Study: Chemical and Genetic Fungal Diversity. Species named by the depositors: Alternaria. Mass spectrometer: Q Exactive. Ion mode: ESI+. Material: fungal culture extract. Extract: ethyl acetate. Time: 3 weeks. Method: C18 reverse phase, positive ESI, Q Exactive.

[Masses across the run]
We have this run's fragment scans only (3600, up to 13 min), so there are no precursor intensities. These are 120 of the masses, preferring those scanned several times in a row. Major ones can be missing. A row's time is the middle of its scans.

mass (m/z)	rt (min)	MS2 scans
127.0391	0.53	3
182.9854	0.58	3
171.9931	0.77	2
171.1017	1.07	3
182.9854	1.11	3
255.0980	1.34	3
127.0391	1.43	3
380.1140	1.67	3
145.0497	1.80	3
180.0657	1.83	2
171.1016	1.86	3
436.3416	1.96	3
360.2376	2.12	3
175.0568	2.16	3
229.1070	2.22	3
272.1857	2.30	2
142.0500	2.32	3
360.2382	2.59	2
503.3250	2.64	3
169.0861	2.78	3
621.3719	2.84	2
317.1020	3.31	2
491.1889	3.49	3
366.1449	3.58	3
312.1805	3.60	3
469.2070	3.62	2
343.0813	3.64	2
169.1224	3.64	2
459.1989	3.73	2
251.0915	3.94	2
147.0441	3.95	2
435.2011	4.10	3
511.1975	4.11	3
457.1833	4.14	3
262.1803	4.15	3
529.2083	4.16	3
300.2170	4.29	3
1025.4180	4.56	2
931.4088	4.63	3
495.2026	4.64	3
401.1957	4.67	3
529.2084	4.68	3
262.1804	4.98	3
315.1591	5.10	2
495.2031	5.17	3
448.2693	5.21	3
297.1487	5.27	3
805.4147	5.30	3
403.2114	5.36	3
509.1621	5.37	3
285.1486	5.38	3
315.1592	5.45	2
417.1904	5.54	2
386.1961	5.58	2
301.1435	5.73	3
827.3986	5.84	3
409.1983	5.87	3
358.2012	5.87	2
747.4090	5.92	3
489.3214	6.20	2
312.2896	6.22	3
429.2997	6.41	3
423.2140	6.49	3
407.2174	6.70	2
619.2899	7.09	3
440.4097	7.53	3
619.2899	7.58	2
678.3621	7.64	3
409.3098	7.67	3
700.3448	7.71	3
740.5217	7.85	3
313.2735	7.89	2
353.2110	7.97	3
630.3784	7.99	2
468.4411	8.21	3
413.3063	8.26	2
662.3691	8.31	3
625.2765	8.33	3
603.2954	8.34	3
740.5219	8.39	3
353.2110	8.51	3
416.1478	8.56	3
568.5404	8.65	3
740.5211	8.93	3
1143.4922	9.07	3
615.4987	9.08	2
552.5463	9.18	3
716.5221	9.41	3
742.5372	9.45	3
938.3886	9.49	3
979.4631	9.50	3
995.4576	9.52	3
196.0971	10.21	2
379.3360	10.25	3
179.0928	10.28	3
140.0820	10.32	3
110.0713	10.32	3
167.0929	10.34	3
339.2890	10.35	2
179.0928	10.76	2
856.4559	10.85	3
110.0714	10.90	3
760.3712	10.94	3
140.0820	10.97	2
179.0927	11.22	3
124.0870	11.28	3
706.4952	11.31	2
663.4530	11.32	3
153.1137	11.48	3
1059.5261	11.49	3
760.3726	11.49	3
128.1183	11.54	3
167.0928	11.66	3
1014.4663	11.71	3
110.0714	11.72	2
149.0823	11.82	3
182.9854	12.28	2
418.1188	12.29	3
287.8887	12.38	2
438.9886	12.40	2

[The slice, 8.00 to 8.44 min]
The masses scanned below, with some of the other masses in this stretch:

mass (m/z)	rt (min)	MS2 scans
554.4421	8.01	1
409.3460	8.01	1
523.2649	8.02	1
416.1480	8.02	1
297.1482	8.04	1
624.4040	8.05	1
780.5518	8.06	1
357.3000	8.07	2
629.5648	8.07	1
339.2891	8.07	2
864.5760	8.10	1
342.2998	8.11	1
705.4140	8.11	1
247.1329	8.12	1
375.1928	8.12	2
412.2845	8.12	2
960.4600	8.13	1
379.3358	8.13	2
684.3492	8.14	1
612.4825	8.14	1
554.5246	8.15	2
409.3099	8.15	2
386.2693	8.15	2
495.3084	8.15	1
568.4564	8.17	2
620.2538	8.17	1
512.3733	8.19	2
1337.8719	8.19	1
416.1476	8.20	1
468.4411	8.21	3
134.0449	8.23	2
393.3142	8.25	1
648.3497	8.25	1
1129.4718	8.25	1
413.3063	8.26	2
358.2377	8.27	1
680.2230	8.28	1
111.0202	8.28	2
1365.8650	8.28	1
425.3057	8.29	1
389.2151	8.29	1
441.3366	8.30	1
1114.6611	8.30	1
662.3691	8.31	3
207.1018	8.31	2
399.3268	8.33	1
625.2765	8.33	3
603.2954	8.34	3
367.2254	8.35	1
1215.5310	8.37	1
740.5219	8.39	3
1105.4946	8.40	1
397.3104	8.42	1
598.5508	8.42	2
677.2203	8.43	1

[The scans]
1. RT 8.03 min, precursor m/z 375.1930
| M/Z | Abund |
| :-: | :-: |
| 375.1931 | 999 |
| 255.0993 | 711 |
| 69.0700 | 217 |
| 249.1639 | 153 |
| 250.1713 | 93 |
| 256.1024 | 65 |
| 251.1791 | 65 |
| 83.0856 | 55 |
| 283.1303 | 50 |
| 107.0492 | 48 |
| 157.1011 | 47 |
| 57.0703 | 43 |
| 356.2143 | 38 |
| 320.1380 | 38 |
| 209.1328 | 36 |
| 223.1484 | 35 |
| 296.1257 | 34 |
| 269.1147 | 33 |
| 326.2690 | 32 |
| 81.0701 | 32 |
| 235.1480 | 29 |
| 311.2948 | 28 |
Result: The ion is C23H28NaO3+. Another ion of the same compound would help confirm this. Confidence 0.93.
Annotated peaks: 57.0703 C4H9+; 69.0700 C5H9+; 81.0701 C6H9+; 83.0856 C6H11+; 107.0492 C7H7O+; 157.1011 C12H13+; 209.1328 C16H17+; 223.1484 C17H19+; 235.1480 C18H19+; 249.1639 C19H21+; 250.1713 C19H22+•; 251.1791 C19H23+; 255.0993 C14H16NaO3+; 269.1147 C15H18NaO3+; 283.1303 C16H20NaO3+; 375.1931 C23H28NaO3+ precursor

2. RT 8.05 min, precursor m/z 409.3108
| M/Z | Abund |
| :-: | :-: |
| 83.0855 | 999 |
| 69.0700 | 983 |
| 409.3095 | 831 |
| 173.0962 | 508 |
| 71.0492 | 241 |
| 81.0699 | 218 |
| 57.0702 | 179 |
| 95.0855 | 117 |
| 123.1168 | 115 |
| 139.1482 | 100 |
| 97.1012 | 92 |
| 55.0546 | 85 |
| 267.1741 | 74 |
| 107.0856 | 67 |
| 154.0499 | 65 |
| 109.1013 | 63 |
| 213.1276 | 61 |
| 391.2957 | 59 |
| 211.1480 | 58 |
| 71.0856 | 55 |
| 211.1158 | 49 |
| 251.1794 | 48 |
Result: The ion is C28H41O2+. A better scan would help confirm this. Confidence 0.94.
Annotated peaks: 55.0546 C4H7+; 57.0702 C4H9+; 69.0700 C5H9+; 71.0492 C4H7O+; 71.0856 C5H11+; 81.0699 C6H9+; 83.0855 C6H11+; 95.0855 C7H11+; 97.1012 C7H13+; 107.0856 C8H11+; 109.1013 C8H13+; 123.1168 C9H15+; 139.1482 C10H19+; 173.0962 C12H13O+; 211.1480 C16H19+; 213.1276 C15H17O+; 251.1794 C19H23+; 267.1741 C19H23O+; 409.3095 C28H41O2+ precursor

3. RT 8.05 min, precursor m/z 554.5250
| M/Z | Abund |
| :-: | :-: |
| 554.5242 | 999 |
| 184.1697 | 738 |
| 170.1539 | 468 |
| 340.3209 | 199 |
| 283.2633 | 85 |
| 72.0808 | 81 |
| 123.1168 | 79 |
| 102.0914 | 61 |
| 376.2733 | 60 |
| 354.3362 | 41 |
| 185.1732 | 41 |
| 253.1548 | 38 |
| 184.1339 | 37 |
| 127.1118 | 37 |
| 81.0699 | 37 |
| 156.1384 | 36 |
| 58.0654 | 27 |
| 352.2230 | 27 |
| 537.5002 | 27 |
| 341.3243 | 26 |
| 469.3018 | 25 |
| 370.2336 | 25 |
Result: Ion formula probably C33H68N3O3+. Another ion of the same compound would help confirm this. Confidence 0.52.
Annotated peaks: 72.0808 C4H10N+; 81.0699 C6H9+; 102.0914 C5H12NO+; 123.1168 C9H15+; 127.1118 C8H15O+; 156.1384 C9H18NO+; 170.1539 C10H20NO+; 184.1339 C10H18NO2+; 184.1697 C11H22NO+; 283.2633 C18H35O2+; 340.3209 C21H42NO2+; 354.3362 C22H44NO2+; 554.5242 C33H68N3O3+ precursor

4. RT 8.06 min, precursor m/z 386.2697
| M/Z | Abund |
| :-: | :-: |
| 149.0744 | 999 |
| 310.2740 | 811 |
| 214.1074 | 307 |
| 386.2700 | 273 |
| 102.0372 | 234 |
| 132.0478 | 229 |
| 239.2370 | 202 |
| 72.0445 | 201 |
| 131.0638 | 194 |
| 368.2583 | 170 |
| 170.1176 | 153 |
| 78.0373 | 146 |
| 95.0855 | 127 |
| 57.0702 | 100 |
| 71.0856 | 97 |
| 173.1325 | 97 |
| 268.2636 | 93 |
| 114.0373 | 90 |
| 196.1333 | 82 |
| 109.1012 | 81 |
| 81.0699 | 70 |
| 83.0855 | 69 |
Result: Likely formula C24H35NO3 ([M+H]+, ion C24H36NO3+). Some main peaks are unassigned, so the spectrum may be mixed.

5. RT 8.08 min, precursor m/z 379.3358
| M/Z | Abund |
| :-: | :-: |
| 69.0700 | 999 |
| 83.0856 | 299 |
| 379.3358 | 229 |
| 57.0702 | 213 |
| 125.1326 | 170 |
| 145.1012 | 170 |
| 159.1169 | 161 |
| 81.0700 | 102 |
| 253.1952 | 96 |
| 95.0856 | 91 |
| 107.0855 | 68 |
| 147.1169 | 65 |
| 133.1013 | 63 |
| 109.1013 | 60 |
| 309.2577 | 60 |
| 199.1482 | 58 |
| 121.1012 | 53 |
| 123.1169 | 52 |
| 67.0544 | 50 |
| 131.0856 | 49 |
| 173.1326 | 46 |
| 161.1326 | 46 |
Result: [M+H-H2O]+ of C28H44O; best candidate, uncertain: Ergosterol, CC(C)C(C)C=CC(C)C1CCC2C3=CC=C4CC(O)CCC4(C)C3CCC21C. Confidence 0.70.
Annotated peaks: 57.0702 C4H9+; 67.0544 C5H7+; 69.0700 C5H9+; 81.0700 C6H9+; 83.0856 C6H11+; 95.0856 C7H11+; 107.0855 C8H11+; 109.1013 C8H13+; 121.1012 C9H13+; 123.1169 C9H15+; 125.1326 C9H17+; 131.0856 C10H11+; 133.1013 C10H13+; 145.1012 C11H13+; 147.1169 C11H15+; 159.1169 C12H15+; 161.1326 C12H17+; 173.1326 C13H17+; 199.1482 C15H19+; 253.1952 C19H25+; 309.2577 C23H33+; 379.3358 C28H43+ precursor
Ranked candidates for C28H44O [M+H-H2O]+: 0.70 Ergosterol, CC(C)C(C)C=CC(C)C1CCC2C3=CC=C4CC(O)CCC4(C)C3CCC21C; 0.30 something else

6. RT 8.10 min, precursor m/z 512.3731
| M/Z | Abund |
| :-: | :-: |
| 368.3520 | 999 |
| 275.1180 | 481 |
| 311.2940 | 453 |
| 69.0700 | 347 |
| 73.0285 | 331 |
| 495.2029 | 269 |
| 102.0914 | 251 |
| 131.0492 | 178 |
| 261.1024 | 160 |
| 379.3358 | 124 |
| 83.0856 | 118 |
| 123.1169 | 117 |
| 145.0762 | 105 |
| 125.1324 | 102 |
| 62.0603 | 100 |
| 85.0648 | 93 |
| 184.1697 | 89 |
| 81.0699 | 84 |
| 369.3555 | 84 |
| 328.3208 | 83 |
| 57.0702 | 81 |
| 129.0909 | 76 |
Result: Ion formula probably C32H50NO4+. A better scan would help confirm this. Confidence 0.68.
Annotated peaks: 57.0702 C4H9+; 62.0603 C2H8NO+; 69.0700 C5H9+; 73.0285 C3H5O2+; 81.0699 C6H9+; 83.0856 C6H11+; 85.0648 C5H9O+; 102.0914 C5H12NO+; 123.1169 C9H15+; 125.1324 C9H17+; 129.0909 C7H13O2+; 131.0492 C9H7O+; 184.1697 C11H22NO+; 311.2940 C20H39O2+; 328.3208 C20H42NO2+; 379.3358 C28H43+
Ranked candidates for C32H49NO4 [M+H]+: 0.22 1-(ergostan-3beta-yl)-aspartate, CC(C)C(C)C=CC(C)C1CCC2C3=CC=C4CC(OC(=O)C(N)CC(=O)O)CCC4(C)C3CCC21C; 0.78 something else

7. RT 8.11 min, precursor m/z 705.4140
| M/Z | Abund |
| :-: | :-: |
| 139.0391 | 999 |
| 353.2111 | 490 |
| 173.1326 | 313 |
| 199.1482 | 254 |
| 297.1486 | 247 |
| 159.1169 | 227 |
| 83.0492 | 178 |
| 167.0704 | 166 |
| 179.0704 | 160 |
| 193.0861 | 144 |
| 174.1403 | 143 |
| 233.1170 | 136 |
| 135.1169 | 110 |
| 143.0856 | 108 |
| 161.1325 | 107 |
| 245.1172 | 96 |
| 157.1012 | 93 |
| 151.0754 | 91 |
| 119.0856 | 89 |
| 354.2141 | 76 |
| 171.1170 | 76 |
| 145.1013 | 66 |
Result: Ion formula probably C46H57O6+. Another ion of the same compound would help confirm this. Confidence 0.76.
Annotated peaks: 83.0492 C5H7O+; 119.0856 C9H11+; 135.1169 C10H15+; 139.0391 C7H7O3+; 143.0856 C11H11+; 145.1013 C11H13+; 151.0754 C9H11O2+; 157.1012 C12H13+; 159.1169 C12H15+; 161.1325 C12H17+; 167.0704 C9H11O3+; 171.1170 C13H15+; 173.1326 C13H17+; 174.1403 C13H18+•; 179.0704 C10H11O3+; 193.0861 C11H13O3+; 199.1482 C15H19+; 233.1170 C14H17O3+; 245.1172 C15H17O3+; 297.1486 C19H21O3+; 353.2111 C23H29O3+

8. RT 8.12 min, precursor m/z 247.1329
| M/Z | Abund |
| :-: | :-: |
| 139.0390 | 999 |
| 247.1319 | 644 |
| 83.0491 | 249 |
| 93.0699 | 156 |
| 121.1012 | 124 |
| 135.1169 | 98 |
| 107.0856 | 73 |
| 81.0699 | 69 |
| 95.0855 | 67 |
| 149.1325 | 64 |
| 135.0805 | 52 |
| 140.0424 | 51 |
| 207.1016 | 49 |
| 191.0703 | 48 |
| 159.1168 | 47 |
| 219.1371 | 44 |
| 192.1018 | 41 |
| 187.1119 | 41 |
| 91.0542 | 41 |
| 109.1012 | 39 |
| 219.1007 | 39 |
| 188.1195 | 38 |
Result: The ion is C15H19O3+. Possibly formed in the source. Confidence 1.00.
Annotated peaks: 81.0699 C6H9+; 83.0491 C5H7O+; 91.0542 C7H7+; 93.0699 C7H9+; 95.0855 C7H11+; 107.0856 C8H11+; 121.1012 C9H13+; 135.0805 C9H11O+; 135.1169 C10H15+; 139.0390 C7H7O3+; 149.1325 C11H17+; 159.1168 C12H15+; 187.1119 C13H15O+; 191.0703 C11H11O3+; 207.1016 C12H15O3+; 219.1371 C14H19O2+; 247.1319 C15H19O3+ precursor

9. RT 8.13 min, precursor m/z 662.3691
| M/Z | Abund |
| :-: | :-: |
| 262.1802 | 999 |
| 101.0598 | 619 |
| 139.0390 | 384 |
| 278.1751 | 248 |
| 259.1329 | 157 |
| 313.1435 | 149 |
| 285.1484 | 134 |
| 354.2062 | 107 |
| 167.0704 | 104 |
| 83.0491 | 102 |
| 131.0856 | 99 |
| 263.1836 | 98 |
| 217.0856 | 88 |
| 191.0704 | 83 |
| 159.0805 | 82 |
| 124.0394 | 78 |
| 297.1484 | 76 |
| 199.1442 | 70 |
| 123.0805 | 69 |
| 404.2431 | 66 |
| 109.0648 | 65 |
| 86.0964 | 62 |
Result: By mass alone: 139.0390 C7H7O3+, 131.0856 C10H11+, 124.0394 C6H6NO2+, 123.0805 C8H11O+, 109.0648 C7H9O+, 101.0598 C5H9O2+, 86.0964 C5H12N+, 83.0491 C5H7O+. Formula candidates: C39H52NO8+ 0.43. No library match.

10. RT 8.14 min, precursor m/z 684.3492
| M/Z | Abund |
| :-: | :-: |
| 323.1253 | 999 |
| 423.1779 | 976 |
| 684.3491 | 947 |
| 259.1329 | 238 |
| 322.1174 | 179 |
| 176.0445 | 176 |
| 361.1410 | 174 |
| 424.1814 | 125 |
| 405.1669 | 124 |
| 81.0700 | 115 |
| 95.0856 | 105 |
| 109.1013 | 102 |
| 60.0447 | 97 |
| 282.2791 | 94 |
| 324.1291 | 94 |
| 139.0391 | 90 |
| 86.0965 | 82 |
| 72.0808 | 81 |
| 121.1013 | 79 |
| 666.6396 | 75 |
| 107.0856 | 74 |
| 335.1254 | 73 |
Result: By mass alone: 139.0391 C7H7O3+, 121.1013 C9H13+, 109.1013 C8H13+, 107.0856 C8H11+, 95.0856 C7H11+, 86.0965 C5H12N+, 81.0700 C6H9+, 72.0808 C4H10N+, 60.0447 C2H6NO+. Formula: undetermined. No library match.

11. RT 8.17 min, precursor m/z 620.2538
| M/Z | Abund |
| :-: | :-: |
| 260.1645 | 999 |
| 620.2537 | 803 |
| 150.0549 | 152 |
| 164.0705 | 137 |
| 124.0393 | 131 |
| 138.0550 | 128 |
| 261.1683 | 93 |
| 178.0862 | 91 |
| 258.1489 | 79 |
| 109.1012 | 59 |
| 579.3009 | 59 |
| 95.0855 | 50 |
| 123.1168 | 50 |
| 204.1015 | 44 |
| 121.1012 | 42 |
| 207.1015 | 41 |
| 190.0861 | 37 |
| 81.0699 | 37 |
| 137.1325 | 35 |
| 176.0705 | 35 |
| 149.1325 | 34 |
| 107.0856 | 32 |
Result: Formula candidates: C27H42NO15+ 0.60. If C27H42NO15+: assigned product ions: 260.1645 C16H22NO2+, 258.1489 C16H20NO2+, 207.1015 C12H15O3+, 204.1015 C12H14NO2+, 178.0862 C10H12NO2+, 164.0705 C9H10NO2+, 150.0549 C8H8NO2+, 123.1168 C9H15+, 121.1012 C9H13+, 109.1012 C8H13+, 95.0855 C7H11+. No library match.

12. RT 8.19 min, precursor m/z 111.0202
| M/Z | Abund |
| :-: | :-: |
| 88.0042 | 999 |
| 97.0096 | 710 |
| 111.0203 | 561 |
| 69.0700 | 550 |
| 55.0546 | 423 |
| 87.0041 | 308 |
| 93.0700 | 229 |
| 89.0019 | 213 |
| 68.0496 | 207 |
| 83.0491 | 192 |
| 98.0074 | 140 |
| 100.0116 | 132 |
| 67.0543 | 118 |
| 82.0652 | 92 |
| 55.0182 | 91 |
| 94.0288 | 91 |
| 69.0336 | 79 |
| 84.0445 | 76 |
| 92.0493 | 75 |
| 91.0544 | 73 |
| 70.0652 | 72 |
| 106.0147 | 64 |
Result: By mass alone: 55.0182 C3H3O+. Formula: undetermined. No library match.

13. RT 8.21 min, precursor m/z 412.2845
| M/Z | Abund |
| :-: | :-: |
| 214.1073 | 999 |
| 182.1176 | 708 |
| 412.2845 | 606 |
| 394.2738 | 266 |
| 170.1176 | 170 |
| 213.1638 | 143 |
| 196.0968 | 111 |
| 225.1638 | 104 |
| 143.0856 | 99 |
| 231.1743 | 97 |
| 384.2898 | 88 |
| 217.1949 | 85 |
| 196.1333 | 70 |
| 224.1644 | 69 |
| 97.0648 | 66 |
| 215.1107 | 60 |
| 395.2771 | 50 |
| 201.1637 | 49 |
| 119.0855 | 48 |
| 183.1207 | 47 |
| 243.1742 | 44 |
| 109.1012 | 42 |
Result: The ion is C26H38NO3+. Confidence 0.99. Likely class: Prenol lipids.
Annotated peaks: 97.0648 C6H9O+; 109.1012 C8H13+; 119.0855 C9H11+; 143.0856 C11H11+; 170.1176 C9H16NO2+; 182.1176 C10H16NO2+; 196.0968 C10H14NO3+; 196.1333 C11H18NO2+; 201.1637 C15H21+; 213.1638 C16H21+; 217.1949 C16H25+; 224.1644 C13H22NO2+; 225.1638 C17H21+; 231.1743 C16H23O+; 243.1742 C17H23O+; 384.2898 C25H38NO2+; 394.2738 C26H36NO2+; 412.2845 C26H38NO3+ precursor

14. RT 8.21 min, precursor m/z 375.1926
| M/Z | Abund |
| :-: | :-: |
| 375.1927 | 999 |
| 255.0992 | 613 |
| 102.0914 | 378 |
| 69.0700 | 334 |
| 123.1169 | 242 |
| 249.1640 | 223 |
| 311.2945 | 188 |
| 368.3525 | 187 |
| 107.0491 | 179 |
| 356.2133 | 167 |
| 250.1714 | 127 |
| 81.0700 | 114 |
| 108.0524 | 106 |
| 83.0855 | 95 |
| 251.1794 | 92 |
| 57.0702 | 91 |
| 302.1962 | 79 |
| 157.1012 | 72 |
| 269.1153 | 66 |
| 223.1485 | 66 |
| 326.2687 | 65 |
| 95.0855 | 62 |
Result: Likely formula C23H28O3 ([M+Na]+, ion C23H28NaO3+). Another ion of the same compound would help confirm this. Confidence 0.71.
Annotated peaks: 57.0702 C4H9+; 69.0700 C5H9+; 81.0700 C6H9+; 83.0855 C6H11+; 95.0855 C7H11+; 107.0491 C7H7O+; 123.1169 C9H15+; 157.1012 C12H13+; 223.1485 C17H19+; 249.1640 C19H21+; 250.1714 C19H22+•; 251.1794 C19H23+; 255.0992 C14H16NaO3+; 269.1153 C15H18NaO3+; 375.1927 C23H28NaO3+ precursor

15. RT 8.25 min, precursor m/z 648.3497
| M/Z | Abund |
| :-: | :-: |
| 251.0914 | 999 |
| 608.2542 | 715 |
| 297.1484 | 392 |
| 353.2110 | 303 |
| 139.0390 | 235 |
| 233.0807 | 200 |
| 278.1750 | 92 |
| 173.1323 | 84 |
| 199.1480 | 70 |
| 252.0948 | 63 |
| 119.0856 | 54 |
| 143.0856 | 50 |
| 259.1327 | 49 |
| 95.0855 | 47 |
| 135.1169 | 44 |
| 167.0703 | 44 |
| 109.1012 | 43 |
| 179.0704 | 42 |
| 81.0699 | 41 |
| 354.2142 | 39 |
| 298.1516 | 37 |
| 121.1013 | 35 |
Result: By mass alone: 173.1323 C13H17+, 139.0390 C7H7O3+, 119.0856 C9H11+. Formula: undetermined. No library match.

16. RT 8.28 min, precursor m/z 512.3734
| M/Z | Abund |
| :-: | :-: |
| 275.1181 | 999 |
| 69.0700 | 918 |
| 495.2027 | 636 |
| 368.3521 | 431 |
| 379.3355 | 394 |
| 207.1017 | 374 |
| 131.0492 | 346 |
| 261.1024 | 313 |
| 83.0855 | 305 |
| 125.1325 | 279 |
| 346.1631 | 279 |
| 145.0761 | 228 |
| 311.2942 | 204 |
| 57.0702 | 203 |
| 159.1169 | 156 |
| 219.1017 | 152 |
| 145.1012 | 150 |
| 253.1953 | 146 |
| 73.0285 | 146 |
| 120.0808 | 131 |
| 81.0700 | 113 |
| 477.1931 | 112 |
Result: Likely formula C32H49NO4 ([M+H]+, ion C32H50NO4+). A better scan would help confirm this. Confidence 0.71.
Annotated peaks: 57.0702 C4H9+; 69.0700 C5H9+; 73.0285 C3H5O2+; 81.0700 C6H9+; 83.0855 C6H11+; 120.0808 C8H10N+; 125.1325 C9H17+; 131.0492 C9H7O+; 145.1012 C11H13+; 159.1169 C12H15+; 207.1017 C12H15O3+; 219.1017 C13H15O3+; 253.1953 C19H25+; 311.2942 C20H39O2+; 379.3355 C28H43+
Ranked candidates for C32H49NO4 [M+H]+: 0.21 1-(ergostan-3beta-yl)-aspartate, CC(C)C(C)C=CC(C)C1CCC2C3=CC=C4CC(OC(=O)C(N)CC(=O)O)CCC4(C)C3CCC21C; 0.79 something else

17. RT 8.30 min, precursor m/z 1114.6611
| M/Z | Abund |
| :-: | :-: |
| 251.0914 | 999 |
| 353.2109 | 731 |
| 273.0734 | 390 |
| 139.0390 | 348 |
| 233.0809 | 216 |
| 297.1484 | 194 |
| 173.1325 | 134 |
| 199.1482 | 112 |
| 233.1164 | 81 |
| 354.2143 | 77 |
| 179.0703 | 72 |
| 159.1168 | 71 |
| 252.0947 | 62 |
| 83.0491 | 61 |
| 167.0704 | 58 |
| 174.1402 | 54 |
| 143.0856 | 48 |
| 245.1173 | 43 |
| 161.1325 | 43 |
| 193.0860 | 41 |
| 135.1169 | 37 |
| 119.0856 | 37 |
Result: By mass alone: 173.1325 C13H17+, 159.1168 C12H15+, 139.0390 C7H7O3+, 83.0491 C5H7O+. Formula: undetermined. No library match.

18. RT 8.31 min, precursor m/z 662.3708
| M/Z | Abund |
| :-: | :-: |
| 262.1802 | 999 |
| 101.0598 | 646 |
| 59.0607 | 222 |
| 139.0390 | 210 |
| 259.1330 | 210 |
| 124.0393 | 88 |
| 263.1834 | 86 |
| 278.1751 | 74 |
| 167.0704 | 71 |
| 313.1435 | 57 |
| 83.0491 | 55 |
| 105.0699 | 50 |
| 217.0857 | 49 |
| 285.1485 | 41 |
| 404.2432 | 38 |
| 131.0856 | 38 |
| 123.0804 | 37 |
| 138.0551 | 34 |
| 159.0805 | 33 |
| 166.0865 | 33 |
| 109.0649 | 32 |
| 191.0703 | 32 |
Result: By mass alone: 139.0390 C7H7O3+, 124.0393 C6H6NO2+, 101.0598 C5H9O2+, 83.0491 C5H7O+, 59.0607 C2H7N2+. Formula: undetermined. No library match.

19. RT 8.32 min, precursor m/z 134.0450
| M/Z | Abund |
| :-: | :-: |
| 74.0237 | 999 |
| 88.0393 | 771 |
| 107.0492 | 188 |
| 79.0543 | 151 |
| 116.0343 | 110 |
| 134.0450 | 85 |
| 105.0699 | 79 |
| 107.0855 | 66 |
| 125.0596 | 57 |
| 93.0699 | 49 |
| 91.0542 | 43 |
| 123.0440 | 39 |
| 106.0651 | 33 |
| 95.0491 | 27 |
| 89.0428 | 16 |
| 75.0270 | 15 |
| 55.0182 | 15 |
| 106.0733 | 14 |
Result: Likely Aspartic acid, NC(CC(=O)O)C(=O)O (C4H7NO4, [M+H]+). A better scan would help confirm this. Confidence 0.76.
Annotated peaks: 74.0237 C2H4NO2+; 88.0393 C3H6NO2+; 116.0343 C4H6NO3+; 134.0450 C4H8NO4+ precursor
Ranked candidates for C4H7NO4 [M+H]+: 0.76 Aspartic acid, NC(CC(=O)O)C(=O)O; 0.03 2-acetyloxy-2-aminoacetic acid, CC(=O)OC(N)C(=O)O; 0.21 something else

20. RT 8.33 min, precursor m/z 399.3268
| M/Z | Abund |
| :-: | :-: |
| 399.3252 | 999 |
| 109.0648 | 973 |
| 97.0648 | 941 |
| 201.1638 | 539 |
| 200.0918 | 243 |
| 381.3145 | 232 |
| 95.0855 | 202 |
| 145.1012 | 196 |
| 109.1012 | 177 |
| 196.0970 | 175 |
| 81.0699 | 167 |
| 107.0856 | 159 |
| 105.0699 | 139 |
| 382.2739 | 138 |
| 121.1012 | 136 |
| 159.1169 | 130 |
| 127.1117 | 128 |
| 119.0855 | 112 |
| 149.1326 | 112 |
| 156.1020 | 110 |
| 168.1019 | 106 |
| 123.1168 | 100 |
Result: The ion is C27H43O2+. Confidence 1.00. Likely class: Steroids and steroid derivatives.
Annotated peaks: 81.0699 C6H9+; 95.0855 C7H11+; 97.0648 C6H9O+; 105.0699 C8H9+; 107.0856 C8H11+; 109.0648 C7H9O+; 109.1012 C8H13+; 119.0855 C9H11+; 121.1012 C9H13+; 123.1168 C9H15+; 127.1117 C8H15O+; 145.1012 C11H13+; 149.1326 C11H17+; 159.1169 C12H15+; 201.1638 C15H21+; 381.3145 C27H41O+; 399.3252 C27H43O2+ precursor

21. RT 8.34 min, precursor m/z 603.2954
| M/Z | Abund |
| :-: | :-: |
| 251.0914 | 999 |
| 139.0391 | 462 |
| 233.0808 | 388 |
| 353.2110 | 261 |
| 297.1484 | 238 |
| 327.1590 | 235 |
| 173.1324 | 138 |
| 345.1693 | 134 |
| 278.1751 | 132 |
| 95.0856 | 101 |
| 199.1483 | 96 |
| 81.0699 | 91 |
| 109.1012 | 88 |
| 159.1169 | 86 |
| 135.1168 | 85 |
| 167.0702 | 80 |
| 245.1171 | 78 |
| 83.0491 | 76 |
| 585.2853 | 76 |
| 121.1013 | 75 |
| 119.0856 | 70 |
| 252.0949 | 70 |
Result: Formula candidates: C36H43O8+ 0.89. Top candidate: [M+H]+ of C36H42O8. If C36H43O8+: assigned product ions: 585.2853 C36H41O7+, 353.2110 C23H29O3+, 345.1693 C20H25O5+, 327.1590 C20H23O4+, 297.1484 C19H21O3+, 251.0914 C13H15O5+, 245.1171 C15H17O3+, 233.0808 C13H13O4+, 199.1483 C15H19+, 173.1324 C13H17+, 167.0702 C9H11O3+, 159.1169 C12H15+, 139.0391 C7H7O3+, 135.1168 C10H15+, 121.1013 C9H13+, 119.0856 C9H11+, 109.1012 C8H13+, 95.0856 C7H11+, 83.0491 C5H7O+, 81.0699 C6H9+. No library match.

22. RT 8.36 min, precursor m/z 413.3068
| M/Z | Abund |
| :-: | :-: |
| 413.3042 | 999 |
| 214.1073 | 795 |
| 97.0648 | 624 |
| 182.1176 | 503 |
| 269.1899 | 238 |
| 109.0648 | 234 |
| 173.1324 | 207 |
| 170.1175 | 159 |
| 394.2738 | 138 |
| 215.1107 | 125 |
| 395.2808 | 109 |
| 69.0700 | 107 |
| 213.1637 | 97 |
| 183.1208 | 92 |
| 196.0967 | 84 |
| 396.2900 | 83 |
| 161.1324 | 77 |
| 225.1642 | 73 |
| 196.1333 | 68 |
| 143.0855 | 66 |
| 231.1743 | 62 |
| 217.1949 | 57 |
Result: Ion formula probably C27H41O3+.

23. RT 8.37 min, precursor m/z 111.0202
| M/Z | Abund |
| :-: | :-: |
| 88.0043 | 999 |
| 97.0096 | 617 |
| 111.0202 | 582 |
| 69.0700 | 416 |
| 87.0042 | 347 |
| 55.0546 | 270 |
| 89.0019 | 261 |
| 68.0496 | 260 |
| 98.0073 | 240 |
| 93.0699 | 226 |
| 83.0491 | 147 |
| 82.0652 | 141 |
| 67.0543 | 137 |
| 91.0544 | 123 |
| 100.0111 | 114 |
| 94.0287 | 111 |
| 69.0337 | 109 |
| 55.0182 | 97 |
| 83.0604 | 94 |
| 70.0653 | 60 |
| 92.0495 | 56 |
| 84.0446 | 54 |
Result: By mass alone: 55.0182 C3H3O+. Formula: undetermined. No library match.

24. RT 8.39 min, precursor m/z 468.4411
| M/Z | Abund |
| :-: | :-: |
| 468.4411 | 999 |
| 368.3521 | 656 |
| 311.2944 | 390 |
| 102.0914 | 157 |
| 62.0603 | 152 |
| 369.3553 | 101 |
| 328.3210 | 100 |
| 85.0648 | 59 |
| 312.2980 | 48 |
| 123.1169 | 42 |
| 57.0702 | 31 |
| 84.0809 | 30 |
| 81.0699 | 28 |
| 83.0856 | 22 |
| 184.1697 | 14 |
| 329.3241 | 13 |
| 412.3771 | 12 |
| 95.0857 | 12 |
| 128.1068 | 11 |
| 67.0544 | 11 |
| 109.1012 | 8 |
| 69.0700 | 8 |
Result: Likely CCCCCCCCCCCCCCCCCC(=O)OCCN1C(C)(C)CC(O)CC1(C)C or a close isomer (C29H57NO3, [M+H]+). Confidence 0.71.
Annotated peaks: 57.0702 C4H9+; 62.0603 C2H8NO+; 81.0699 C6H9+; 84.0809 C5H10N+; 85.0648 C5H9O+; 102.0914 C5H12NO+; 123.1169 C9H15+; 311.2944 C20H39O2+; 328.3210 C20H42NO2+; 368.3521 C23H46NO2+; 468.4411 C29H58NO3+ precursor

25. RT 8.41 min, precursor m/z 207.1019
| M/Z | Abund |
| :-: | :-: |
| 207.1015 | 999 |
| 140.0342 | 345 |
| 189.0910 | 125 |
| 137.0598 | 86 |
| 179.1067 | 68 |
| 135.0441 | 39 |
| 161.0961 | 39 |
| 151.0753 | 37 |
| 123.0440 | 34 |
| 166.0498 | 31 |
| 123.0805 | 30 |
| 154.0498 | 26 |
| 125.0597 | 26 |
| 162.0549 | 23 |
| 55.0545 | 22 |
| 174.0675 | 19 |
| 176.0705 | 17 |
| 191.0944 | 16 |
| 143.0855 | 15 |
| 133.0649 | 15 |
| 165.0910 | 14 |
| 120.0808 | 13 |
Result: The ion is C12H15O3+. Confidence 0.99.
Annotated peaks: 55.0545 C4H7+; 123.0440 C7H7O2+; 123.0805 C8H11O+; 125.0597 C7H9O2+; 133.0649 C9H9O+; 135.0441 C8H7O2+; 137.0598 C8H9O2+; 143.0855 C11H11+; 151.0753 C9H11O2+; 161.0961 C11H13O+; 165.0910 C10H13O2+; 179.1067 C11H15O2+; 189.0910 C12H13O2+; 207.1015 C12H15O3+ precursor

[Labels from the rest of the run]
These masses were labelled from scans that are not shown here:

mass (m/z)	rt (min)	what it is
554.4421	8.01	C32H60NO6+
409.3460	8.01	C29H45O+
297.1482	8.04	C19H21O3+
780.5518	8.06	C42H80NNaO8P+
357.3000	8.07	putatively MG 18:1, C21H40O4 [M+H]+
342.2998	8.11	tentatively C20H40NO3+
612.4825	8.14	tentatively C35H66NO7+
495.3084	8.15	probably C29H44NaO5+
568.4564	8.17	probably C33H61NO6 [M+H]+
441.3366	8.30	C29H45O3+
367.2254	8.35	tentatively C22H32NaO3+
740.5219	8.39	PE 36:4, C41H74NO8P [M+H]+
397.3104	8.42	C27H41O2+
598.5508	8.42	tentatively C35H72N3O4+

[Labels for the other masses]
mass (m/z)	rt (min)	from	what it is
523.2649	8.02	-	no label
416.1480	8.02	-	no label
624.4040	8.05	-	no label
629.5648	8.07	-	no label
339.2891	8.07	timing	probably [M+H-H2O]+ of the molecule that gives 357.3000 (putatively MG 18:1)
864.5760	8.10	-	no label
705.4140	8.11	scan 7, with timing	probably [2M+H]+ of the molecule that gives 375.1928 (C23H28O3)
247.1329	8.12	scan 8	C15H19O3+
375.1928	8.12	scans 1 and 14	probably C23H28O3 [M+Na]+
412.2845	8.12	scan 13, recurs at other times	C26H38NO3+ (perhaps background, or a peak's tail)
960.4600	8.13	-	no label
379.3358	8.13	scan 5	tentatively Ergosterol, C28H44O [M+H-H2O]+
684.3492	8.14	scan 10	no label
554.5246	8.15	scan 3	tentatively C33H68N3O3+
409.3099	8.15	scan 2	probably C28H41O2+
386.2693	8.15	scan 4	probably C24H35NO3 [M+H]+ (the spectrum may be mixed)
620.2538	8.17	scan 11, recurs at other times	no label (perhaps background, or a peak's tail)
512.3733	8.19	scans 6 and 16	probably C32H49NO4 [M+H]+
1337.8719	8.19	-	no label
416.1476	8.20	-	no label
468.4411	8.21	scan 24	likely CCCCCCCCCCCCCCCCCC(=O)OCCN1C(C)(C)CC(O)CC1(C)C or an isomer, C29H57NO3 [M+H]+, usually a lab contaminant
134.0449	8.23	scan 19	likely Aspartic acid, C4H7NO4 [M+H]+
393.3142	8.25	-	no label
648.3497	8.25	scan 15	no label
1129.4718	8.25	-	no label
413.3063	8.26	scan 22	tentatively C27H41O3+
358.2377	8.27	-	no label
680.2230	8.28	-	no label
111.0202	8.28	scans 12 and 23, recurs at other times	no label (perhaps background, or a peak's tail)
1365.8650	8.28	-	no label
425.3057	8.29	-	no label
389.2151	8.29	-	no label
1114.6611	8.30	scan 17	no label
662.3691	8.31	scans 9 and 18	no label
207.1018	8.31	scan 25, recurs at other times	C12H15O3+ (perhaps background, or a peak's tail)
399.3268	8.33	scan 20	C27H43O2+
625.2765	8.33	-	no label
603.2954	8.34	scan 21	no label
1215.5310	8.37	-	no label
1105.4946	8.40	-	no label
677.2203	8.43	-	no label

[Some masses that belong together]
- At 8.07 min, 2 masses probably come from one molecule, putatively MG 18:1 (C21H40O4): 357.3000 [M+H]+ and 339.2891 [M+H-H2O]+.
- At 8.12 min, 2 masses probably come from one molecule, C23H28O3: 375.1928 [M+Na]+ and 705.4140 [2M+H]+.